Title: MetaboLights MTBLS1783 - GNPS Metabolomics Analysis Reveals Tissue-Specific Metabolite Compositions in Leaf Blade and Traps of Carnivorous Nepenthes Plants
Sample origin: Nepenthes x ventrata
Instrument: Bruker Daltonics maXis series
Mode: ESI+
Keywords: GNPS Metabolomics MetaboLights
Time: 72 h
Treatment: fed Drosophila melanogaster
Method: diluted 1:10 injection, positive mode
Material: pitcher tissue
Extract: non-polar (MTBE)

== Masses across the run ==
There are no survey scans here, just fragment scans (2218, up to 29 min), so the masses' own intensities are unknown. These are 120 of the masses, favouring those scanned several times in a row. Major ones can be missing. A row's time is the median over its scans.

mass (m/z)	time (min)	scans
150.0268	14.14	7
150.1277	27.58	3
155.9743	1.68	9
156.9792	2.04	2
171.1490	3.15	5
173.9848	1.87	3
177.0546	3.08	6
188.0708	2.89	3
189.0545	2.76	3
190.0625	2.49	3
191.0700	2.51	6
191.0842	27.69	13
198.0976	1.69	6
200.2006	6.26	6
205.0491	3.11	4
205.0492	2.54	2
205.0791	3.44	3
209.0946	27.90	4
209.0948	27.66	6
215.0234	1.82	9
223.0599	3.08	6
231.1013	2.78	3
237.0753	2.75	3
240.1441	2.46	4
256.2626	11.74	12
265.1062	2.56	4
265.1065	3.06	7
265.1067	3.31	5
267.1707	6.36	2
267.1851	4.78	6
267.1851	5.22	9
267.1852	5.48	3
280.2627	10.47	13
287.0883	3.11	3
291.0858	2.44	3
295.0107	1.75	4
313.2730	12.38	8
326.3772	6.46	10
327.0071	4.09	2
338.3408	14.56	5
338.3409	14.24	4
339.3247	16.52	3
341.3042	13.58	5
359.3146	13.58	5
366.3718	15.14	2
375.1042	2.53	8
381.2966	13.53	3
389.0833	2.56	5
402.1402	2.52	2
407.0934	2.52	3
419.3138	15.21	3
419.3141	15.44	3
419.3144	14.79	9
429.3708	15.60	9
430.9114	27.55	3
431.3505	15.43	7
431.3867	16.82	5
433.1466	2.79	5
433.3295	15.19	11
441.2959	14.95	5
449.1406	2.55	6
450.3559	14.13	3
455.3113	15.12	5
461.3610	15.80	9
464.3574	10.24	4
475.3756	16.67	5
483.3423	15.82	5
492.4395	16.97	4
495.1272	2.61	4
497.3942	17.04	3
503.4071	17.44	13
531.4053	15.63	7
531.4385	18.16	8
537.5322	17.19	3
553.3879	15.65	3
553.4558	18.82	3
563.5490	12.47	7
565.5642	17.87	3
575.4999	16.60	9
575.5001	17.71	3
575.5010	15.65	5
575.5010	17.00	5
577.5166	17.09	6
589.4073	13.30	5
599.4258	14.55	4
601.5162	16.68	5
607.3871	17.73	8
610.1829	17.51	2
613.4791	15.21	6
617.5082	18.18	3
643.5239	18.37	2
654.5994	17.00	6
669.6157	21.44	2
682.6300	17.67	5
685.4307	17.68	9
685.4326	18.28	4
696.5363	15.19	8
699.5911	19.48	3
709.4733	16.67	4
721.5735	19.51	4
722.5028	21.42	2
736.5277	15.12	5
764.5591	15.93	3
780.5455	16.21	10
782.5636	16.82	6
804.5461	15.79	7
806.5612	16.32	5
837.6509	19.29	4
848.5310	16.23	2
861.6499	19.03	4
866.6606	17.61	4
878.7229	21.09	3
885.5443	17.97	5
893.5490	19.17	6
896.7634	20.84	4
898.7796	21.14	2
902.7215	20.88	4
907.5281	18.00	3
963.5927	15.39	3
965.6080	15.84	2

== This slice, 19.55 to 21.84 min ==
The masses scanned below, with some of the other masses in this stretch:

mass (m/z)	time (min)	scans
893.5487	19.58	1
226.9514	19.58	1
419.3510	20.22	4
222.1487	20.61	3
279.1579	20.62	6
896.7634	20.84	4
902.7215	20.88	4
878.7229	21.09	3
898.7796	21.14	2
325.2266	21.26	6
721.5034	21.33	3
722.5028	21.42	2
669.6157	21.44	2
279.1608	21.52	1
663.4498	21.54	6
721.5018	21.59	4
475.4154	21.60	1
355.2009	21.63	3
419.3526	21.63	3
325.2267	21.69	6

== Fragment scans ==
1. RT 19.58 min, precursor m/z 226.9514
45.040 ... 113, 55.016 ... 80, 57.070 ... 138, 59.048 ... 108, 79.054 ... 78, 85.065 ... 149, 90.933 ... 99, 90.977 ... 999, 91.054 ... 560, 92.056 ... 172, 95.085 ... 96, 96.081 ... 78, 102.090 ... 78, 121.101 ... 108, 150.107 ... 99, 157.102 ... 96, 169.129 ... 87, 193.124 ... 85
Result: Unassigned.

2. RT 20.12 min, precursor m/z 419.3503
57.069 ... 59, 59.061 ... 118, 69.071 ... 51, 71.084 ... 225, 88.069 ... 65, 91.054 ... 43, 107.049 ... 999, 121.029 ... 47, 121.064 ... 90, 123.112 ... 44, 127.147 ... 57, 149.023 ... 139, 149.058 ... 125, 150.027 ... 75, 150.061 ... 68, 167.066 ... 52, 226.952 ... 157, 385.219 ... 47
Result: C27H47O3+; most likely C27H46O3 as [M+H]+. No structure assigned. Likely class: Fatty Acyls.
Candidates for C27H46O3 [M+H]+, with the chance of each: octadecyl 3-(4-hydroxyphenyl)propanoate, CCCCCCCCCCCCCCCCCCOC(=O)CCc1ccc(O)cc1, p=16%; not listed, p=84%
Annotated peaks: 149.058 C9H9O2+; 127.147 C9H19+; 121.064 C8H9O+; 121.029 C7H5O2+; 107.049 C7H7O+; 91.054 C7H7+; 71.084 C5H11+; 69.071 C5H9+; 57.069 C4H9+

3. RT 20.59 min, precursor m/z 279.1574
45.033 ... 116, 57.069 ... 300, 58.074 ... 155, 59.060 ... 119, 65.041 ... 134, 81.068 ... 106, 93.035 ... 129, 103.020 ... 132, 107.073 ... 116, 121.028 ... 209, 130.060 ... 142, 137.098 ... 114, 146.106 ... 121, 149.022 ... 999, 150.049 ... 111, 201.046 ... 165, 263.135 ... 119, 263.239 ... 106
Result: C16H23O4+; most likely C16H22O4 as [M+H]+. No structure assigned. Likely class: Benzene and substituted derivatives.
Candidates for C16H22O4 [M+H]+, with the chance of each: Dibutyl phthalate, CCCCOC(=O)c1ccccc1C(=O)OCCCC, p=35%; Octyl hydrogen phthalate, CCCCCCCCOC(=O)c1ccccc1C(=O)O, p=14%; 2-(2-methylheptoxycarbonyl)benzoic acid, CCCCCC(C)COC(=O)c1ccccc1C(=O)O, p=6%; Butyl isobutyl phthalate, CCCCOC(=O)c1ccccc1C(=O)OCC(C)C, p=5%; Diisobutyl phthalate, CC(C)COC(=O)c1ccccc1C(=O)OCC(C)C, p=5%; not listed, p=35%
Annotated peaks: 149.022 C8H5O3+; 121.028 C7H5O2+; 93.035 C6H5O+; 81.068 C6H9+; 57.069 C4H9+; 45.033 C2H5O+

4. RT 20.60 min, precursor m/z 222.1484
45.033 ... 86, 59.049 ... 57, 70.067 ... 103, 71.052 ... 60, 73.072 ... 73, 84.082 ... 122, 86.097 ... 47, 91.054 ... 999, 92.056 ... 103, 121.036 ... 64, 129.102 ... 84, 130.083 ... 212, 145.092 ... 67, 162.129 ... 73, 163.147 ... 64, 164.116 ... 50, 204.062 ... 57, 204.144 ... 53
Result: Composition C13H20NO2+; not identified further.
Annotated peaks: 163.147 C12H19+ (CHNO2 lost); 91.054 C7H7+; 86.097 C5H12N+; 84.082 C5H10N+; 59.049 C3H7O+; 45.033 C2H5O+

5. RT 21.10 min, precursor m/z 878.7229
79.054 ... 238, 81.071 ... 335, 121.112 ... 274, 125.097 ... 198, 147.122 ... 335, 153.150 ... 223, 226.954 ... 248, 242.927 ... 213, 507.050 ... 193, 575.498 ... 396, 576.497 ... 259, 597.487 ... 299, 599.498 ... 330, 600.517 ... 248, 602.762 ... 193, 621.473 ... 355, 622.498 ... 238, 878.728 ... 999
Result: Best ion formula, uncertain: C56H96NO6+.
Annotated peaks: 878.728 C56H96NO6+ (precursor); 622.498 C37H68NO6+; 599.498 C39H67O4+; 597.487 C39H65O4+; 576.497 C36H66NO4+; 575.498 C37H67O4+; 81.071 C6H9+; 79.054 C6H7+

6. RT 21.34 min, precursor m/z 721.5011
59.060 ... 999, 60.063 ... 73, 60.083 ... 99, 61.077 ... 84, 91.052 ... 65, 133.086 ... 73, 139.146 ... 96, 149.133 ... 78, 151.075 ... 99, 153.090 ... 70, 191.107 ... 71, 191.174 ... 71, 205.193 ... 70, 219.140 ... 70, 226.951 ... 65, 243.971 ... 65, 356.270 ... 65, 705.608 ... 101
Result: Fragments with one fitting formula: 149.133 C11H17+, 61.077 C2H9N2+, 59.060 C2H7N2+.

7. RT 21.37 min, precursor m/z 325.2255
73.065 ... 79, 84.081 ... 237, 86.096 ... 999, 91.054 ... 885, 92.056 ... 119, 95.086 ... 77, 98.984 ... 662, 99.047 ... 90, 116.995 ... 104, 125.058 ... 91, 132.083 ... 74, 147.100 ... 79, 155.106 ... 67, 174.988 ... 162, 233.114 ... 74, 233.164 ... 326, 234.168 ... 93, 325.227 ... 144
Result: [M]+ of C21H29N2O, probably Denatonium, CC[N+](CC)(CC(=O)Nc1c(C)cccc1C)Cc1ccccc1. Likely class: Carboxylic acids and derivatives.
Candidates for C21H29N2O [M]+, with the chance of each: Denatonium, CC[N+](CC)(CC(=O)Nc1c(C)cccc1C)Cc1ccccc1, p=86%; not listed, p=14%
Annotated peaks: 325.227 C21H29N2O+ (precursor); 233.164 C14H21N2O+ (C7H8 lost); 95.086 C7H11+; 91.054 C7H7+ benzyl/tropylium; 86.096 C5H12N+; 84.081 C5H10N+; 73.065 C4H9O+

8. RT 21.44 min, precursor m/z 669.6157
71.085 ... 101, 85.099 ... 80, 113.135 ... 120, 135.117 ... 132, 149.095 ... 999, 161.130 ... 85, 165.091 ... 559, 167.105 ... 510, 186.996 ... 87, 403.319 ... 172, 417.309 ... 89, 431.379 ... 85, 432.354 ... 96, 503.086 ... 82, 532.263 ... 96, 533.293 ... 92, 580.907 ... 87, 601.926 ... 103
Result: Best ion formula, uncertain: C45H81O3+.
Candidates for C45H80O3 [M+H]+, with the chance of each: CCCCCCCCCCCCCCCC(=O)Oc1c(C)c(C)c2c(c1C)CCC(C)(CCCC(C)CCCC(C)CCCC(C)C)O2, p=36%; CCCCCCCCCCCCCCCCC1(C)CCc2c(C)c(OC(=O)CCCCCCCCCCCCCCC)c(C)c(C)c2O1, p=9%; not listed, p=55%
Annotated peaks: 403.319 C26H43O3+; 167.105 C10H15O2+; 165.091 C10H13O2+; 161.130 C12H17+; 149.095 C10H13O+; 135.117 C10H15+; 85.099 C6H13+; 71.085 C5H11+

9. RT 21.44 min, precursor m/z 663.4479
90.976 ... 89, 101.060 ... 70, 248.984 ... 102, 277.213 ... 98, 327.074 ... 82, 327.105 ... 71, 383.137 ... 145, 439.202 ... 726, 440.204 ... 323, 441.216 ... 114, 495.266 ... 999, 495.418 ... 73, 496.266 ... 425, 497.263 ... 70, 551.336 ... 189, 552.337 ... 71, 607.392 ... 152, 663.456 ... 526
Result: No annotation.

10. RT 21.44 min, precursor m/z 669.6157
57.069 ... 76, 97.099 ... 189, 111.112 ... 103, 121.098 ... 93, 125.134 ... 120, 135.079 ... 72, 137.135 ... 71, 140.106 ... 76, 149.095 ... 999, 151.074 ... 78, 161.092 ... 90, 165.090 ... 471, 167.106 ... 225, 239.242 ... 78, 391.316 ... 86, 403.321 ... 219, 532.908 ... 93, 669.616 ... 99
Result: C45H81O3+; most likely C45H80O3 as [M+H]+. No structure assigned. Likely class: Prenol lipids.
Candidates for C45H80O3 [M+H]+, with the chance of each: CCCCCCCCCCCCCCCC(=O)Oc1c(C)c(C)c2c(c1C)CCC(C)(CCCC(C)CCCC(C)CCCC(C)C)O2, p=48%; CCCCCCCCCCCCCCCCC1(C)CCc2c(C)c(OC(=O)CCCCCCCCCCCCCCC)c(C)c(C)c2O1, p=10%; not listed, p=42%
Annotated peaks: 669.616 C45H81O3+ (precursor); 403.321 C26H43O3+; 391.316 C25H43O3+; 167.106 C10H15O2+; 165.090 C10H13O2+; 151.074 C9H11O2+; 149.095 C10H13O+; 135.079 C9H11O+; 57.069 C4H9+

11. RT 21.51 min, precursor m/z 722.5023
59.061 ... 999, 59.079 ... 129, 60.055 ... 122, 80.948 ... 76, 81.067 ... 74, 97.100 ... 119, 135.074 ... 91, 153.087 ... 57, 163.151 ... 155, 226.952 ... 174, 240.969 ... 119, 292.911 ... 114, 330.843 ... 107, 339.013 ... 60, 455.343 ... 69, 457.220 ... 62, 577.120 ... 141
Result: Fragments with one fitting formula: 97.100 C7H13+, 59.061 C2H7N2+.

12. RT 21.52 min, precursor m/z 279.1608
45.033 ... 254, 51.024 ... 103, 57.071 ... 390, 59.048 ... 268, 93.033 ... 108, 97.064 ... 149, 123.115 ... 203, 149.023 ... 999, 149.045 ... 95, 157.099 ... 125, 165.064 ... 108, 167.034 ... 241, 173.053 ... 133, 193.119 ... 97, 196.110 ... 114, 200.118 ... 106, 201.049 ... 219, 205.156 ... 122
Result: Best ion formula, uncertain: C16H23O4+. A better scan would help confirm this.
Candidates for C16H22O4 [M+H]+, with the chance of each: MEHP, CCCCC(CC)COC(=O)c1ccccc1C(=O)O, p=6%; Octyl hydrogen phthalate, CCCCCCCCOC(=O)c1ccccc1C(=O)O, p=5%; not listed, p=89%
Annotated peaks: 205.156 C14H21O+ (C2H2O3 lost); 167.034 C8H7O4+; 157.099 C12H13+; 149.023 C8H5O3+; 123.115 C9H15+; 97.064 C6H9O+; 93.033 C6H5O+; 59.048 C3H7O+; 57.071 C4H9+; 45.033 C2H5O+

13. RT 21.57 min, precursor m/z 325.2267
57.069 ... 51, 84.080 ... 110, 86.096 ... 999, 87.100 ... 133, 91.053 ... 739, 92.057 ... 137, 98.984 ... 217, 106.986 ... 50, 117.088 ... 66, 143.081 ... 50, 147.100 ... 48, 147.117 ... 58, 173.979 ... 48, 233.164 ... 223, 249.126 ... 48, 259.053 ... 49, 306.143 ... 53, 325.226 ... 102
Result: [M]+ of C21H29N2O, probably Denatonium, CC[N+](CC)(CC(=O)Nc1c(C)cccc1C)Cc1ccccc1. Likely class: Carboxylic acids and derivatives.
Candidates for C21H29N2O [M]+, with the chance of each: Denatonium, CC[N+](CC)(CC(=O)Nc1c(C)cccc1C)Cc1ccccc1, p=87%; not listed, p=13%
Annotated peaks: 325.226 C21H29N2O+ (precursor); 233.164 C14H21N2O+ (C7H8 lost); 147.117 C11H15+; 91.053 C7H7+ benzyl/tropylium; 86.096 C5H12N+; 84.080 C5H10N+; 57.069 C4H9+

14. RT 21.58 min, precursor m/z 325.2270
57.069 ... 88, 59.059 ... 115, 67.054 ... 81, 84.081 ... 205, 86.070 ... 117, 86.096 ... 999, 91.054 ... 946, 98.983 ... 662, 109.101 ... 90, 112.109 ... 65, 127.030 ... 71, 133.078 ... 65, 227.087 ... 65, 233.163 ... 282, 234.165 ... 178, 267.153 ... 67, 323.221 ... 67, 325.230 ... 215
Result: [M]+ of C21H29N2O, probably Denatonium, CC[N+](CC)(CC(=O)Nc1c(C)cccc1C)Cc1ccccc1.
Candidates for C21H29N2O [M]+, with the chance of each: Denatonium, CC[N+](CC)(CC(=O)Nc1c(C)cccc1C)Cc1ccccc1, p=86%; not listed, p=14%
Annotated peaks: 233.163 C14H21N2O+ (C7H8 lost); 109.101 C8H13+; 91.054 C7H7+ benzyl/tropylium; 86.096 C5H12N+; 84.081 C5H10N+; 67.054 C5H7+; 59.059 C2H7N2+; 57.069 C4H9+

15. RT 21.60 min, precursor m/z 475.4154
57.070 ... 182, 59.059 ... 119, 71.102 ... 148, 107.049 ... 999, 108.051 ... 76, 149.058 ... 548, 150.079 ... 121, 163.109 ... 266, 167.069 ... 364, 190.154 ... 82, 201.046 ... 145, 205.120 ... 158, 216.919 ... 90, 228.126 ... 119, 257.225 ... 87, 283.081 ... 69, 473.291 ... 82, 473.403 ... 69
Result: Fragments with one fitting formula: 59.059 C2H7N2+, 57.070 C4H9+.

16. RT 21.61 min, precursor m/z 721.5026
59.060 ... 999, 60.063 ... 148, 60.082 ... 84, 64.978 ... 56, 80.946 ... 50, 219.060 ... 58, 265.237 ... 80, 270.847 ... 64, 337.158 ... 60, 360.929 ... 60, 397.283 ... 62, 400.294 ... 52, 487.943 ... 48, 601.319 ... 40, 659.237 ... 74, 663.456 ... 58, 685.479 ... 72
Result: Fragments with one fitting formula: 60.082 C3H10N+, 59.060 C2H7N2+.

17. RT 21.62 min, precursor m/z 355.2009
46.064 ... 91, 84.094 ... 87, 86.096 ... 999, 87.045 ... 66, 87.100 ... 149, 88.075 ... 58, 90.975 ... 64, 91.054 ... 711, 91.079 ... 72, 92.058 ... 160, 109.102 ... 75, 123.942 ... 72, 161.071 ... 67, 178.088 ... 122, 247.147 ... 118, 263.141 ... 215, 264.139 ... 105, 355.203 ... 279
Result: Tentative formulas, best first: C21H27N2O3+ 0.58. Top candidate: [M+H]+ of C21H26N2O3. Under C21H27N2O3+: fragments: 264.139 C18H18NO+, 263.141 C19H19O+, 247.147 C19H19+, 161.071 C9H9N2O+, 109.102 C8H13+, 91.054 C7H7+, 88.075 C4H10NO+, 87.045 C4H7O2+, 86.096 C5H12N+, 46.064 C2H8N+. Precursor loses C3H9NO2 to 264.139.

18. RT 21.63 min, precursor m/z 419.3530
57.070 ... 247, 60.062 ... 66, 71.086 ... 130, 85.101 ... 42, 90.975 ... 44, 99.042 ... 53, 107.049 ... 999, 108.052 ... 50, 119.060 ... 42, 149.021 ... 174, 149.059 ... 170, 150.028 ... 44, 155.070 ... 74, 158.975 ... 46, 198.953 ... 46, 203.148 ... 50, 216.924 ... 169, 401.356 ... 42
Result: C27H47O3+; most likely C27H46O3 as [M+H]+. No structure assigned. A better scan would help confirm this.
Candidates for C27H46O3 [M+H]+, with the chance of each: octadecyl 3-(4-hydroxyphenyl)propanoate, CCCCCCCCCCCCCCCCCCOC(=O)CCc1ccc(O)cc1, p=30%; 3-(4-octadecoxyphenyl)propanoic acid, CCCCCCCCCCCCCCCCCCOc1ccc(CCC(=O)O)cc1, p=3%; not listed, p=67%
Annotated peaks: 155.070 C8H11O3+; 149.059 C9H9O2+; 107.049 C7H7O+; 85.101 C6H13+; 71.086 C5H11+; 57.070 C4H9+

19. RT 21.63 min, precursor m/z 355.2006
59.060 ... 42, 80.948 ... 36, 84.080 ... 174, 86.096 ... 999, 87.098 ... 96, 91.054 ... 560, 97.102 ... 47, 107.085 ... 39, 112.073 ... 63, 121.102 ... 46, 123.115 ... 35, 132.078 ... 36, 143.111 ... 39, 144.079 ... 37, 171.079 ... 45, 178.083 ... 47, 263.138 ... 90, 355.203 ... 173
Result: Tentative formulas, best first: C21H27N2O3+ 0.64. Top candidate: [M+H]+ of C21H26N2O3. Under C21H27N2O3+: fragments: 263.138 C14H19N2O3+, 171.079 C12H11O+, 121.102 C9H13+, 97.102 C7H13+, 91.054 C7H7+, 86.096 C5H12N+, 84.080 C5H10N+, 59.060 C2H7N2+.

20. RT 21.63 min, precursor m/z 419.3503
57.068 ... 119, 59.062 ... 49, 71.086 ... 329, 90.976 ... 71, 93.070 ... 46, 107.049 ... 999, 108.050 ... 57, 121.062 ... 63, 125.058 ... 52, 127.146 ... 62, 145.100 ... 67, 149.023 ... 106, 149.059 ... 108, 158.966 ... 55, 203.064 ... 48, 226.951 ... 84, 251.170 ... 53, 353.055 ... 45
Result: C27H47O3+; most likely C27H46O3 as [M+H]+. No structure assigned. Likely class: Fatty Acyls.
Candidates for C27H46O3 [M+H]+, with the chance of each: octadecyl 3-(4-hydroxyphenyl)propanoate, CCCCCCCCCCCCCCCCCCOC(=O)CCc1ccc(O)cc1, p=16%; not listed, p=84%
Annotated peaks: 149.059 C9H9O2+; 145.100 C11H13+; 127.146 C9H19+; 125.058 C7H9O2+; 107.049 C7H7O+; 93.070 C7H9+; 71.086 C5H11+

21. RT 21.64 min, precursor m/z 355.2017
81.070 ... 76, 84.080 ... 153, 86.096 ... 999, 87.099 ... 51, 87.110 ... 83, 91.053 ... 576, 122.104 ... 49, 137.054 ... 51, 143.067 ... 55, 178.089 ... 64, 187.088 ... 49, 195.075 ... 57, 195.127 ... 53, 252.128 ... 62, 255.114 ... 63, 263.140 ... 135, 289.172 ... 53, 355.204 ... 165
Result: Fragments with one fitting formula: 86.096 C5H12N+, 84.080 C5H10N+, 81.070 C6H9+. Possible markers: 86.096 (leucine or isoleucine immonium), 84.080 (lysine or pipecolate immonium).

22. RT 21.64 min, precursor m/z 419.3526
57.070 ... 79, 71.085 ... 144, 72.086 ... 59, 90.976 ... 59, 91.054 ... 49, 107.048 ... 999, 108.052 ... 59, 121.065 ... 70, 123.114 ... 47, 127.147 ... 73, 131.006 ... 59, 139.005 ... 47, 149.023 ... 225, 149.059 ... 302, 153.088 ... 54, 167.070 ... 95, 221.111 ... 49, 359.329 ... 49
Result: C27H47O3+; most likely C27H46O3 as [M+H]+. No structure assigned. Likely class: Fatty Acyls.
Candidates for C27H46O3 [M+H]+, with the chance of each: octadecyl 3-(4-hydroxyphenyl)propanoate, CCCCCCCCCCCCCCCCCCOC(=O)CCc1ccc(O)cc1, p=29%; not listed, p=71%
Annotated peaks: 359.329 C25H43O+ (C2H4O2 lost); 167.070 C9H11O3+; 149.059 C9H9O2+; 127.147 C9H19+; 121.065 C8H9O+; 107.048 C7H7O+; 91.054 C7H7+; 71.085 C5H11+; 57.070 C4H9+

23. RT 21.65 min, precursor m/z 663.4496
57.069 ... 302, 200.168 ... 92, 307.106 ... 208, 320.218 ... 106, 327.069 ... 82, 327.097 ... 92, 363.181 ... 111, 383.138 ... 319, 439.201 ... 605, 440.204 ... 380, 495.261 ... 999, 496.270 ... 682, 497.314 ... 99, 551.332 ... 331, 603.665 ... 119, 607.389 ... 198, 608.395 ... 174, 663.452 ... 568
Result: [M+H]+ of C42H63O4P, probably Tris(2,4-di-tert-butylphenyl)phosphate, CC(C)(C)c1ccc(OP(=O)(Oc2ccc(C(C)(C)C)cc2C(C)(C)C)Oc2ccc(C(C)(C)C)cc2C(C)(C)C)c(C(C)(C)C)c1. Likely class: Organic phosphoric acids and derivatives.
Candidates for C42H63O4P [M+H]+, with the chance of each: Tris(2,4-di-tert-butylphenyl)phosphate, CC(C)(C)c1ccc(OP(=O)(Oc2ccc(C(C)(C)C)cc2C(C)(C)C)Oc2ccc(C(C)(C)C)cc2C(C)(C)C)c(C(C)(C)C)c1, p=81%; not listed, p=19%
Annotated peaks: 663.452 C42H64O4P+ (precursor); 607.389 C38H56O4P+ (C4H8 lost); 551.332 C34H48O4P+; 497.314 C31H46O3P+; 495.261 C30H40O4P+; 439.201 C26H32O4P+; 383.138 C22H24O4P+; 307.106 C16H20O4P+; 57.069 C4H9+

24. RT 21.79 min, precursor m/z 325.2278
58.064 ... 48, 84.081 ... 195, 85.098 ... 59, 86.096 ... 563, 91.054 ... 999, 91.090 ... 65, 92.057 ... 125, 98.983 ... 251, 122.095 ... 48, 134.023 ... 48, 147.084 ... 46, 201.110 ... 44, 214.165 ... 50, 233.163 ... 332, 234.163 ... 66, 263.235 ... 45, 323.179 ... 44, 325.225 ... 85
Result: [M]+ of C21H29N2O, probably Denatonium, CC[N+](CC)(CC(=O)Nc1c(C)cccc1C)Cc1ccccc1. Likely class: Carboxylic acids and derivatives.
Candidates for C21H29N2O [M]+, with the chance of each: Denatonium, CC[N+](CC)(CC(=O)Nc1c(C)cccc1C)Cc1ccccc1, p=86%; not listed, p=14%
Annotated peaks: 325.225 C21H29N2O+ (precursor); 233.163 C14H21N2O+ (C7H8 lost); 122.095 C8H12N+; 91.054 C7H7+ benzyl/tropylium; 86.096 C5H12N+; 84.081 C5H10N+; 58.064 C3H8N+

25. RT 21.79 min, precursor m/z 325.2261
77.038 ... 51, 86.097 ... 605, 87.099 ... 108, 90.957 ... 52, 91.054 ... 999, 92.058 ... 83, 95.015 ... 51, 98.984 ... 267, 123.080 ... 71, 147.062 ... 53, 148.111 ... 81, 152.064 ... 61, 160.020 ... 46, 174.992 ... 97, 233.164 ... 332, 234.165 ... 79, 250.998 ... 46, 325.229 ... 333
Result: [M]+ of C21H29N2O, probably Denatonium, CC[N+](CC)(CC(=O)Nc1c(C)cccc1C)Cc1ccccc1.
Candidates for C21H29N2O [M]+, with the chance of each: Denatonium, CC[N+](CC)(CC(=O)Nc1c(C)cccc1C)Cc1ccccc1, p=87%; not listed, p=13%
Annotated peaks: 325.229 C21H29N2O+ (precursor); 233.164 C14H21N2O+ (C7H8 lost); 148.111 C10H14N+; 123.080 C8H11O+; 91.054 C7H7+ benzyl/tropylium; 86.097 C5H12N+; 77.038 C6H5+ phenyl

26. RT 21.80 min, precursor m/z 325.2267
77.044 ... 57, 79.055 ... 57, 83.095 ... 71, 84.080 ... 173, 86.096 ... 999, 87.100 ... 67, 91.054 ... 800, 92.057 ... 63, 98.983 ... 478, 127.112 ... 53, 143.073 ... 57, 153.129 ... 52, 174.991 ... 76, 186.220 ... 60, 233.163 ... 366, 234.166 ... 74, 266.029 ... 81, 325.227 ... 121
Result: [M]+ of C21H29N2O, probably Denatonium, CC[N+](CC)(CC(=O)Nc1c(C)cccc1C)Cc1ccccc1. Likely class: Carboxylic acids and derivatives.
Candidates for C21H29N2O [M]+, with the chance of each: Denatonium, CC[N+](CC)(CC(=O)Nc1c(C)cccc1C)Cc1ccccc1, p=87%; not listed, p=13%
Annotated peaks: 325.227 C21H29N2O+ (precursor); 233.163 C14H21N2O+ (C7H8 lost); 127.112 C8H15O+; 91.054 C7H7+ benzyl/tropylium; 86.096 C5H12N+; 84.080 C5H10N+; 79.055 C6H7+

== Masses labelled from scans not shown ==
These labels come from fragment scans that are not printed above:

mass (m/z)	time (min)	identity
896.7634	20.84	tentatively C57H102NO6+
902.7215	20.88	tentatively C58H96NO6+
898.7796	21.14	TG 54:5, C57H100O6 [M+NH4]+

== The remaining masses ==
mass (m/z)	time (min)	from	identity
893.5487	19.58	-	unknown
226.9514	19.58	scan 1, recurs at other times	unknown (perhaps background, or a peak's tail)
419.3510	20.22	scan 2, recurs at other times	probably C27H46O3 [M+H]+ (perhaps background, or a peak's tail)
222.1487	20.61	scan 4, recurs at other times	C13H20NO2+ (perhaps background, or a peak's tail)
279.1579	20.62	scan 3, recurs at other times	probably C16H22O4 [M+H]+ (perhaps background, or a peak's tail)
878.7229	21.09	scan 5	tentatively C56H96NO6+
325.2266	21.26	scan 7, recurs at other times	likely Denatonium, C21H29N2O [M]+, usually a lab contaminant (perhaps background, or a peak's tail)
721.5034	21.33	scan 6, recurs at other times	unknown (perhaps background, or a peak's tail)
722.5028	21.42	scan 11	unknown
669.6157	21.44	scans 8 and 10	probably C45H80O3 [M+H]+
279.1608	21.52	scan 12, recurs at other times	tentatively C16H23O4+ (perhaps background, or a peak's tail)
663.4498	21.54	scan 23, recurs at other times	likely Tris(2,4-di-tert-butylphenyl)phosphate, C42H63O4P [M+H]+, usually a lab contaminant (perhaps background, or a peak's tail)
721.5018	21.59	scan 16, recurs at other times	unknown (perhaps background, or a peak's tail)
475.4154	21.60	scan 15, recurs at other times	unknown (perhaps background, or a peak's tail)
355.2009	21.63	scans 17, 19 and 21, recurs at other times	unknown (perhaps background, or a peak's tail)
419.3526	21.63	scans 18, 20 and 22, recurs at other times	probably C27H46O3 [M+H]+ (perhaps background, or a peak's tail)
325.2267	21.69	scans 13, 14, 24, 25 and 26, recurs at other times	likely Denatonium, C21H29N2O [M]+, usually a lab contaminant (perhaps background, or a peak's tail)